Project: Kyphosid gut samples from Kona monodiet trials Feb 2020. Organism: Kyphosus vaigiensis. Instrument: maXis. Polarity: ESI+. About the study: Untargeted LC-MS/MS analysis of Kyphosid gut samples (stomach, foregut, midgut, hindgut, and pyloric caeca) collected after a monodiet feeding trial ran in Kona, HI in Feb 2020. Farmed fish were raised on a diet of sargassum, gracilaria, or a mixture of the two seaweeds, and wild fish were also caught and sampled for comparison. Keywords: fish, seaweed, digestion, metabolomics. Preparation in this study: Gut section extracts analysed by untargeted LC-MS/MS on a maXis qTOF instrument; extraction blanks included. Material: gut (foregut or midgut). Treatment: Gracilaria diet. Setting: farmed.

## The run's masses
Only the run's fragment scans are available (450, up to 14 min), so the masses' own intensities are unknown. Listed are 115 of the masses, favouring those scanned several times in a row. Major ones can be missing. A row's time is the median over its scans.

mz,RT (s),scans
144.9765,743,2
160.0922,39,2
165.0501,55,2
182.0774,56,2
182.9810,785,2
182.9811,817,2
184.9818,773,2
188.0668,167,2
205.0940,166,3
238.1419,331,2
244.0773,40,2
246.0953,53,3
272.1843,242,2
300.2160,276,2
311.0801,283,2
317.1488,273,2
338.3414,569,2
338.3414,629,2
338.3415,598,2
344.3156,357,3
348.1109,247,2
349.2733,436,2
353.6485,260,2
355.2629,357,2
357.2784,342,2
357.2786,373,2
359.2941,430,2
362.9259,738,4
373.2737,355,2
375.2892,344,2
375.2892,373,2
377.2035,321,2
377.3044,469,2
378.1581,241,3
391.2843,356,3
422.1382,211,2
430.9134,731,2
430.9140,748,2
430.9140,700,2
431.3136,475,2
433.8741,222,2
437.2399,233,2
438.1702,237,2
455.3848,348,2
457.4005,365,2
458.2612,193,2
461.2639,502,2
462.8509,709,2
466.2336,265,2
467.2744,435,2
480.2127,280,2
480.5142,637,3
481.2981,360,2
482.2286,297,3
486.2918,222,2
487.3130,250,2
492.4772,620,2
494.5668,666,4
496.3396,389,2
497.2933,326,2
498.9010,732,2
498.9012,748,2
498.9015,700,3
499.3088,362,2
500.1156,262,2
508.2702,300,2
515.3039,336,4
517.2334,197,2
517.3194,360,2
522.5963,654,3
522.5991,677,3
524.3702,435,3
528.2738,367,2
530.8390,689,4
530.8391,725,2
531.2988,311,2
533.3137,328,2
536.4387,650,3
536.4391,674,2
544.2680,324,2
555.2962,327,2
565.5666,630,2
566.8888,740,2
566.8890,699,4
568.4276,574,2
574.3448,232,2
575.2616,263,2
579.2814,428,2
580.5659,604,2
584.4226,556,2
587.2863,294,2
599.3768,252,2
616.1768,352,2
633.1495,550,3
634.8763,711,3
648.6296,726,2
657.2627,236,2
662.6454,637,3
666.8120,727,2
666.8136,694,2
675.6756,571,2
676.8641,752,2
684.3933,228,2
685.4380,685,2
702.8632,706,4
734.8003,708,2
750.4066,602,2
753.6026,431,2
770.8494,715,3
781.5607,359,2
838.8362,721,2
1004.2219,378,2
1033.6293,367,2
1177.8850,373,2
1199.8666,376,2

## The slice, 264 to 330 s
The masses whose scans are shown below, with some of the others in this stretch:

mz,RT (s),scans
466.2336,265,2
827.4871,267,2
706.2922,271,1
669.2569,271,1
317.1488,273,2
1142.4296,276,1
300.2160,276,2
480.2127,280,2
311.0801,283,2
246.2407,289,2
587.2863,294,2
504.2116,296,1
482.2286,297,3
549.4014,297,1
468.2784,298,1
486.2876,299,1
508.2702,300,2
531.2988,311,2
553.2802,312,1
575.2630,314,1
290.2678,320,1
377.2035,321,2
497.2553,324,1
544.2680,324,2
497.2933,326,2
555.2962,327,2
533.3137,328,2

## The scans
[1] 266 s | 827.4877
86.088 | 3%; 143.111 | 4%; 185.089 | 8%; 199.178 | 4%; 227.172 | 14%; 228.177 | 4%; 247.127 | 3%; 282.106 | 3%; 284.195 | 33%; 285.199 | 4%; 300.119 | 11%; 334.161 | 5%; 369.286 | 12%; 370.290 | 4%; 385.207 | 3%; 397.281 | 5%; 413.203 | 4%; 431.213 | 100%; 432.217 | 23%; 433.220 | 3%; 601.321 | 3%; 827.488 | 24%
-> Tentative composition C38H67N8O12+.
Assigned peaks: 227.172: C8H19N8+ | 284.195: C12H24N6O2+• | 300.119: C12H18N3O6+ | 369.286: C19H37N4O3+ | 827.488: C38H67N8O12+ precursor

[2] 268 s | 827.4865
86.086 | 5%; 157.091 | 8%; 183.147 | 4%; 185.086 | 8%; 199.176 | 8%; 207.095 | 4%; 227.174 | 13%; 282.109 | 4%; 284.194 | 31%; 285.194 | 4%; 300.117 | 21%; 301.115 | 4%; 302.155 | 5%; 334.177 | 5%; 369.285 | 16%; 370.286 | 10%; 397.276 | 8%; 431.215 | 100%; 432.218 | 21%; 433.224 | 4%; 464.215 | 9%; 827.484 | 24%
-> Tentative composition C38H67N8O12+.
Assigned peaks: 284.194: C12H24N6O2+• | 369.285: C19H37N4O3+ | 370.286: C23H36N3O+ | 397.276: C15H37N6O6+ | 827.484: C38H67N8O12+ precursor

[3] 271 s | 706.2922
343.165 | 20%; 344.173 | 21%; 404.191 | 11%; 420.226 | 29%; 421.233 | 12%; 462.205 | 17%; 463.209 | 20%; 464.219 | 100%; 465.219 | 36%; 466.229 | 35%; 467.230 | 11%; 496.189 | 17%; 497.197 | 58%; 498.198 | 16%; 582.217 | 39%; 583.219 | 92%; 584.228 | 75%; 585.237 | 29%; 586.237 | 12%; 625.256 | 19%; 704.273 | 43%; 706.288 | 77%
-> Tentative composition C36H44N5O8S+.
Assigned peaks: 421.233: C22H33N2O6+ | 582.217: C31H36NO8S+ | 583.219: C32H31N4O7+ | 586.237: C33H36N3O5S+ | 706.288: C36H44N5O8S+ precursor
Chance of each structure for C36H43N5O8S [M+H]+: C=CC1=C(C)C(Cc2[nH]c(C=c3[nH]c(=CC4=NC(=O)C(C)=C4C(C)SCC(N)C(=O)O)c(C)c3CCC(=O)O)c(CCC(=O)O)c2C)NC1=O (12%) | C=CC1=C(C)C(CC2=NC(=Cc3[nH]c(CC4NC(=O)C(C)=C4C=CSCC(N)C(=O)O)c(C)c3CCC(=O)O)C(CCC(=O)O)=C2C)NC1=O (in silico) (3%) | not listed (85%)

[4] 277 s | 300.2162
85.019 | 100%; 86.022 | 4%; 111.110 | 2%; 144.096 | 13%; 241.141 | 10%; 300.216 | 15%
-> Tentative composition C16H30NO4+. This scan alone may not settle the call. Some main peaks are unassigned, so the spectrum may be mixed.

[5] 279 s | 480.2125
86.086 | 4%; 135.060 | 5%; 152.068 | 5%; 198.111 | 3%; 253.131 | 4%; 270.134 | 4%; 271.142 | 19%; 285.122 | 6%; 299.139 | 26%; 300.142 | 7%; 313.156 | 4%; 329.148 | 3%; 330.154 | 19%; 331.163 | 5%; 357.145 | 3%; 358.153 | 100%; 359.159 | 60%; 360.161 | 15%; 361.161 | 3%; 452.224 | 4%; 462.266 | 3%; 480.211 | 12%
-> C26H30N3O6+; most likely C26H29N3O6 as [M+H]+. No structure assigned. Class: Tetrapyrroles and derivatives.
Assigned peaks: 152.068: C3H10N3O4+ | 271.142: C13H21NO5+• | 299.139: C17H19N2O3+ | 358.153: C19H22N2O5+• | 359.159: C19H23N2O5+ | 480.211: C26H30N3O6+ precursor

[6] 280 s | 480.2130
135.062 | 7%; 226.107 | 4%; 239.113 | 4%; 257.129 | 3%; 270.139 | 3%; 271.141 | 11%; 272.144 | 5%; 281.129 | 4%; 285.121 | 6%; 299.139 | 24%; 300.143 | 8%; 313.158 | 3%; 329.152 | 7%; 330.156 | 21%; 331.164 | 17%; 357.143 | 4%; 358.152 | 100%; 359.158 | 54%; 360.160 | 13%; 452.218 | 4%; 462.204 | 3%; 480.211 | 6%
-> C26H30N3O6+; most likely C26H29N3O6 as [M+H]+. No structure assigned. Class: Tetrapyrroles and derivatives.
Assigned peaks: 271.141: C13H21NO5+• | 281.129: C17H17N2O2+ | 299.139: C17H19N2O3+ | 330.156: C18H22N2O4+• | 331.164: C18H23N2O4+ | 358.152: C19H22N2O5+• | 480.211: C26H30N3O6+ precursor

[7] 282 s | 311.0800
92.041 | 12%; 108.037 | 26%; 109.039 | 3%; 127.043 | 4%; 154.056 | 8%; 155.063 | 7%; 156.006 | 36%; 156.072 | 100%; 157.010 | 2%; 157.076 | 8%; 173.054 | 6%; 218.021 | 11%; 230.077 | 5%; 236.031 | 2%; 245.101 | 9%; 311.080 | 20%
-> [M+H]+ of C12H14N4O4S; probably Sulfadimethoxine, COc1cc(NS(=O)(=O)c2ccc(N)cc2)nc(OC)n1 or a near isomer.
Assigned peaks: 155.063: C7H11N2S+ | 311.080: C12H15N4O4S+ precursor
Chance of each structure for C12H14N4O4S [M+H]+: Sulfadimethoxine, COc1cc(NS(=O)(=O)c2ccc(N)cc2)nc(OC)n1 (24%) | Sulfadoxine, COc1ncnc(NS(=O)(=O)c2ccc(N)cc2)c1OC (11%) | sulphamoprine, COc1cc(OC)nc(NS(=O)(=O)c2ccc(N)cc2)n1 (3%) | not listed (62%)

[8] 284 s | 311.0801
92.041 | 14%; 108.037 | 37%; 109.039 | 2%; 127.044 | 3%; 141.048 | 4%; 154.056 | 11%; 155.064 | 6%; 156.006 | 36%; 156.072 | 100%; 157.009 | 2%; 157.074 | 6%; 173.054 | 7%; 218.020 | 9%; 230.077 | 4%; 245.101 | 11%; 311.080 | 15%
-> [M+H]+ of C12H14N4O4S; probably Sulfadimethoxine, COc1cc(NS(=O)(=O)c2ccc(N)cc2)nc(OC)n1 or a near isomer.
Assigned peaks: 154.056: C7H10N2S+• | 155.064: C7H11N2S+ | 311.080: C12H15N4O4S+ precursor
Chance of each structure for C12H14N4O4S [M+H]+: Sulfadimethoxine, COc1cc(NS(=O)(=O)c2ccc(N)cc2)nc(OC)n1 (24%) | Sulfadoxine, COc1ncnc(NS(=O)(=O)c2ccc(N)cc2)c1OC (11%) | sulphamoprine, COc1cc(OC)nc(NS(=O)(=O)c2ccc(N)cc2)n1 (3%) | not listed (62%)

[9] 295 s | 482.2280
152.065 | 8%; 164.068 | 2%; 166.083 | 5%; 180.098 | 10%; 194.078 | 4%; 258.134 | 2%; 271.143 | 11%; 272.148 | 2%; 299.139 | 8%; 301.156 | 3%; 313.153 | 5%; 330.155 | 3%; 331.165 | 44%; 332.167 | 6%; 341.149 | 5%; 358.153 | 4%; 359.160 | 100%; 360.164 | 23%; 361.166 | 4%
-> C26H32N3O6+; most likely C26H31N3O6 as [M+H]+. No structure assigned. Class: Tetrapyrroles and derivatives.
Assigned peaks: 180.098: C5H14N3O4+ | 271.143: C16H19N2O2+ | 299.139: C17H19N2O3+ | 331.165: C18H23N2O4+ | 341.149: C19H21N2O4+ | 359.160: C19H23N2O5+

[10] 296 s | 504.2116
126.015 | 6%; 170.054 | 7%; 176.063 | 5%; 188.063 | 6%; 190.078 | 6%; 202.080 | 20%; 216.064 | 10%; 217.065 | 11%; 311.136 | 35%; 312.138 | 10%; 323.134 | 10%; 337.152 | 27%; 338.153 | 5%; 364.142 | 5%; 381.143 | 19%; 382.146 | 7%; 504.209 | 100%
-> Comes out with scan 9, and together they fit one molecule, C26H31N3O6, as [M+H]+ there and [M+Na]+ here. So this ion is probably C26H31N3NaO6+.
Assigned peaks: 170.054: C4H9N3NaO3+ | 176.063: C14H8+• | 188.063: C15H8+• | 190.078: C15H10+• | 202.080: C5H13N3NaO4+ | 216.064: C10H11NNaO3+ | 217.065: C16H9O+ | 311.136: C16H20N2NaO3+ | 323.134: C14H22NNaO6+• | 337.152: C18H22N2NaO3+ | 504.209: C26H31N3NaO6+ precursor

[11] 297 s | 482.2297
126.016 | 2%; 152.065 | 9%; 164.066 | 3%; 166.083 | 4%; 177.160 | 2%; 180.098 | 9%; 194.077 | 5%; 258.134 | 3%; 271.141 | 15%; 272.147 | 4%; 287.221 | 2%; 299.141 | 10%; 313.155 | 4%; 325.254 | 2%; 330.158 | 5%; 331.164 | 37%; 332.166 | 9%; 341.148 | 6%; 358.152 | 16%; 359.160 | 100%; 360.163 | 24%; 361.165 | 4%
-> C26H32N3O6+; most likely C26H31N3O6 as [M+H]+. No structure assigned. Class: Tetrapyrroles and derivatives.
Assigned peaks: 166.083: C4H12N3O4+ | 180.098: C5H14N3O4+ | 194.077: C5H12N3O5+ | 271.141: C13H21NO5+• | 299.141: C20H17N3+• | 313.155: C18H21N2O3+ | 331.164: C18H23N2O4+ | 358.152: C19H22N2O5+• | 359.160: C19H23N2O5+

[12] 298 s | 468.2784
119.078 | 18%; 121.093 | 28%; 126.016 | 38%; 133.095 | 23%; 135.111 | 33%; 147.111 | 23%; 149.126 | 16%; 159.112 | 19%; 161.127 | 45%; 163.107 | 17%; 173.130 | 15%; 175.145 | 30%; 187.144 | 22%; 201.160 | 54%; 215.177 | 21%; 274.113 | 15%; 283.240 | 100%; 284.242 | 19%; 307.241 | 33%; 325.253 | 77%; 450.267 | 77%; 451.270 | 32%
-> The ion is C25H42NO5S+. This scan alone may not settle the call.

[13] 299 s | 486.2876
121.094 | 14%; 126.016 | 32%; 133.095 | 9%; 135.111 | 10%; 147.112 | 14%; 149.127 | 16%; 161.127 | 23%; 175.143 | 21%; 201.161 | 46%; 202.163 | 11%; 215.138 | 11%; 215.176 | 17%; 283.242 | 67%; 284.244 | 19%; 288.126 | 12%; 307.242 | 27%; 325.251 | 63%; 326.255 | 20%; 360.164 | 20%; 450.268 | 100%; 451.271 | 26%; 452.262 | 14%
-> C25H44NO6S+; most likely C25H43NO6S as [M+H]+. No structure assigned. Class: Steroids and steroid derivatives. This scan alone may not settle the call.
Assigned peaks: 283.242: C21H31+ | 288.126: C13H22NO4S+ | 307.242: C23H31+ | 325.251: C23H33O+ | 450.268: C25H40NO4S+
Chance of each structure for C25H43NO6S [M+H]+: CC(CC(=O)NCCS(=O)(=O)O)C1CCC2C1C(C)CC1C2C(O)CC2CC(O)CCC21C (17%) | CC(CC(=O)NCCS(=O)(=O)O)C1CCC2C3C(O)CC4CC(O)CCC4(C)C3CCC12C (16%) | CC12CCC(O)CC1CCC1C2CC(O)C2(C)C(CCCC(=O)NCCS(=O)(=O)O)CCC12 (5%) | not listed (62%)

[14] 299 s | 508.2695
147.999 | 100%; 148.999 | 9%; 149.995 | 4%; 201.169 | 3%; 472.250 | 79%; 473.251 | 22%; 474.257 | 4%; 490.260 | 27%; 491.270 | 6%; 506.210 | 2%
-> Elutes with scan 13, and together they fit one molecule, C25H43NO6S, as [M+H]+ there and [M+Na]+ here. [M+Na]+ of C25H43NO6S; probably CC(CC(=O)NCCS(=O)(=O)O)C1CCC2C3C(O)CC4CC(O)CCC4(C)C3CCC12C or a near isomer. Class: Steroids and steroid derivatives. This ion alone may not settle the call.
Assigned peaks: 490.260: C25H41NNaO5S+

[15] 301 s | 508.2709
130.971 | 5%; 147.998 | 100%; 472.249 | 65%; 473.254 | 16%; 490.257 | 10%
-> Appears at about the same time as scan 13, and the two masses fit one molecule, C25H43NO6S, as [M+H]+ there and [M+Na]+ here. [M+Na]+ of C25H43NO6S; probably CC(CC(=O)NCCS(=O)(=O)O)C1CCC2C3C(O)CC4CC(O)CCC4(C)C3CCC12C or a near isomer. This ion alone may not settle the call.

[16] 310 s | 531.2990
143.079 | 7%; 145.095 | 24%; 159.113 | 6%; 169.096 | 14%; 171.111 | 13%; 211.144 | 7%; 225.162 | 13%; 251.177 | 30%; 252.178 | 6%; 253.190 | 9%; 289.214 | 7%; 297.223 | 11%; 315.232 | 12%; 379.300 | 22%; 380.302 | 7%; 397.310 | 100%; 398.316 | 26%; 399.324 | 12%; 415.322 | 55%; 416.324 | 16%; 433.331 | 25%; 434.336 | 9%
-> Tentative composition C27H47O8S+. This scan alone may not settle the call.

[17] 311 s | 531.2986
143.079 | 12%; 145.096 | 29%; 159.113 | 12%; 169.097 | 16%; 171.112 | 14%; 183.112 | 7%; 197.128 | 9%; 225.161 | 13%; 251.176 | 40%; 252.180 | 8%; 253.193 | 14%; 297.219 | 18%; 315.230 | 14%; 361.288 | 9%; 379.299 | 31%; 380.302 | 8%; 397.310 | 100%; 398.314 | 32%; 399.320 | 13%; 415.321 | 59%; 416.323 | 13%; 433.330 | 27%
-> Tentative composition C27H47O8S+. This scan alone may not settle the call. Some main peaks are unassigned, so the spectrum may be mixed.

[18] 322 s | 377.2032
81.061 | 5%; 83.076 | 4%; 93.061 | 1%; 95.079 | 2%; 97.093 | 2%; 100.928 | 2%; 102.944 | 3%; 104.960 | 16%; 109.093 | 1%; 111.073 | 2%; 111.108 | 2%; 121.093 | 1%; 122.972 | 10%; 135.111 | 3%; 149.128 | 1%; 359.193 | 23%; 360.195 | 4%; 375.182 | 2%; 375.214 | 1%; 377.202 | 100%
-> Mass differences fit H2O to 359.193. Small ions: 149.128 C6H17N2O2+.

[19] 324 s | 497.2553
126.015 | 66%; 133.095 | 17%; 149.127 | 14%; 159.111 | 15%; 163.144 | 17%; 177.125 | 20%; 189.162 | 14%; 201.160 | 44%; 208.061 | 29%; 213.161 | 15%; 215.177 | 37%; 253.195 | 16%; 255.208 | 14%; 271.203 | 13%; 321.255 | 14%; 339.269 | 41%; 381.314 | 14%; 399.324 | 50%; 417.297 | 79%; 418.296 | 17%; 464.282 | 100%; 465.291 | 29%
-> Tentative composition C24H42NaO7S+. This scan alone may not settle the call.

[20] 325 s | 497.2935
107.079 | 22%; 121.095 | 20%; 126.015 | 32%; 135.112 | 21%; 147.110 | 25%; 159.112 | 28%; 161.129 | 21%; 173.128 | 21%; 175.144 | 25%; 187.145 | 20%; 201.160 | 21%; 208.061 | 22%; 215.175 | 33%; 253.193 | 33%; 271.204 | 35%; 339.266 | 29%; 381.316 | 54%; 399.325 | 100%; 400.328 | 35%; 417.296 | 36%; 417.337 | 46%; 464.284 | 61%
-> [M+H-2H2O]+ of C27H48O8S; a weak lead is 5b-Cyprinol sulfate, CC(CCCC(CO)COS(=O)(=O)O)C1CCC2C3C(O)CC4CC(O)CCC4(C)C3CC(O)C12C or something close to it. Some main peaks are unassigned, so the spectrum may be mixed.

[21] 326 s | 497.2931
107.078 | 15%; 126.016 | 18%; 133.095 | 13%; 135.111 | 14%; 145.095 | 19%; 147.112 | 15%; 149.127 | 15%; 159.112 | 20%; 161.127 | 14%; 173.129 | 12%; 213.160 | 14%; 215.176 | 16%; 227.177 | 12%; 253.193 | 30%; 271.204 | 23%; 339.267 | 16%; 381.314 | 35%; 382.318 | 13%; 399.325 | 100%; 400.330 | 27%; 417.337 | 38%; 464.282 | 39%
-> The ion is C27H45O6S+. This scan alone may not settle the call. Some main peaks are unassigned, so the spectrum may be mixed.

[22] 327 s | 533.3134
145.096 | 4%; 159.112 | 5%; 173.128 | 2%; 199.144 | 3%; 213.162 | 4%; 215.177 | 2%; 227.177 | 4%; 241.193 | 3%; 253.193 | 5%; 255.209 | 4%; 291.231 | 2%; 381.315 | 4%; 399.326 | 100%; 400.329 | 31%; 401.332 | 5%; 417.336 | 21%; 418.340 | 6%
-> Tentative composition C27H49O8S+. The call may need more than this one scan.

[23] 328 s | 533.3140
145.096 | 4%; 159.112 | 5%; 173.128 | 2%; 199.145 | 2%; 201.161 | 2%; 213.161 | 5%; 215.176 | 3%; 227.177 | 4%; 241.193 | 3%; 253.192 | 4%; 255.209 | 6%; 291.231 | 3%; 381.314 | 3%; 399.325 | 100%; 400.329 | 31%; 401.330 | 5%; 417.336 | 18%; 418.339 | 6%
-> Tentative composition C27H49O8S+. This ion alone may not settle the call.

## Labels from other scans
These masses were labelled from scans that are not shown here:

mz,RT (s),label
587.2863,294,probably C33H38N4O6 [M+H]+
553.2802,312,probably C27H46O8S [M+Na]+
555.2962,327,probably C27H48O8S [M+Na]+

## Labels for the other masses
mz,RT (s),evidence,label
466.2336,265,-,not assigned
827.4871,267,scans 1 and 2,tentatively C38H67N8O12+
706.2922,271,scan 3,tentatively C36H44N5O8S+
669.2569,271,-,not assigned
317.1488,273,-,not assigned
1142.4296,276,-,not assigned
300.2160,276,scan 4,tentatively C16H30NO4+ (the spectrum may be mixed)
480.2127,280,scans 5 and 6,probably C26H29N3O6 [M+H]+
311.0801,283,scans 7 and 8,"likely Sulfadimethoxine or an isomer, C12H14N4O4S [M+H]+, often an added standard"
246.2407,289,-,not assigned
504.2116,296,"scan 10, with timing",probably [M+Na]+ of the molecule that gives 482.2286 (C26H31N3O6)
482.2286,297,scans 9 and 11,probably C26H31N3O6 [M+H]+
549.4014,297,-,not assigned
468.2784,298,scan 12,probably C25H42NO5S+
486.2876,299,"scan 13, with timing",probably [M+H]+ of the molecule that gives 508.2702 (C25H43NO6S)
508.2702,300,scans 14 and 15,"likely CC(CC(=O)NCCS(=O)(=O)O)C1CCC2C3C(O)CC4CC(O)CCC4(C)C3CCC12C or an isomer, C25H43NO6S [M+Na]+"
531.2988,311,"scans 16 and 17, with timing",probably [M+H]+ of the molecule that gives 553.2802 (C27H46O8S)
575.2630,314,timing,probably [M+2Na-H]+ of the molecule that gives 553.2802 (C27H46O8S)
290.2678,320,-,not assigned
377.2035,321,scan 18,not assigned
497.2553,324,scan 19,tentatively C24H42NaO7S+
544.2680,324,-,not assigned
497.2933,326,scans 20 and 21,"tentatively 5b-Cyprinol sulfate or an isomer, C27H48O8S [M+H-2H2O]+ (the spectrum may be mixed)"
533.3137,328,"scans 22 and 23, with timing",probably [M+H]+ of the molecule that gives 555.2962 (C27H48O8S)

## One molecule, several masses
- At 297 s, 2 masses probably come from one molecule, C26H31N3O6: 482.2286 [M+H]+ and 504.2116 [M+Na]+.
- At 300 s, 2 masses probably come from one molecule, likely CC(CC(=O)NCCS(=O)(=O)O)C1CCC2C3C(O)CC4CC(O)CCC4(C)C3CCC12C or an isomer (C25H43NO6S): 508.2702 [M+Na]+ and 486.2876 [M+H]+.
- At 312 s, 3 masses probably come from one molecule, C27H46O8S: 553.2802 [M+Na]+, 531.2988 [M+H]+ and 575.2630 [M+2Na-H]+.
- At 327 s, 2 masses probably come from one molecule, C27H48O8S: 555.2962 [M+Na]+ and 533.3137 [M+H]+.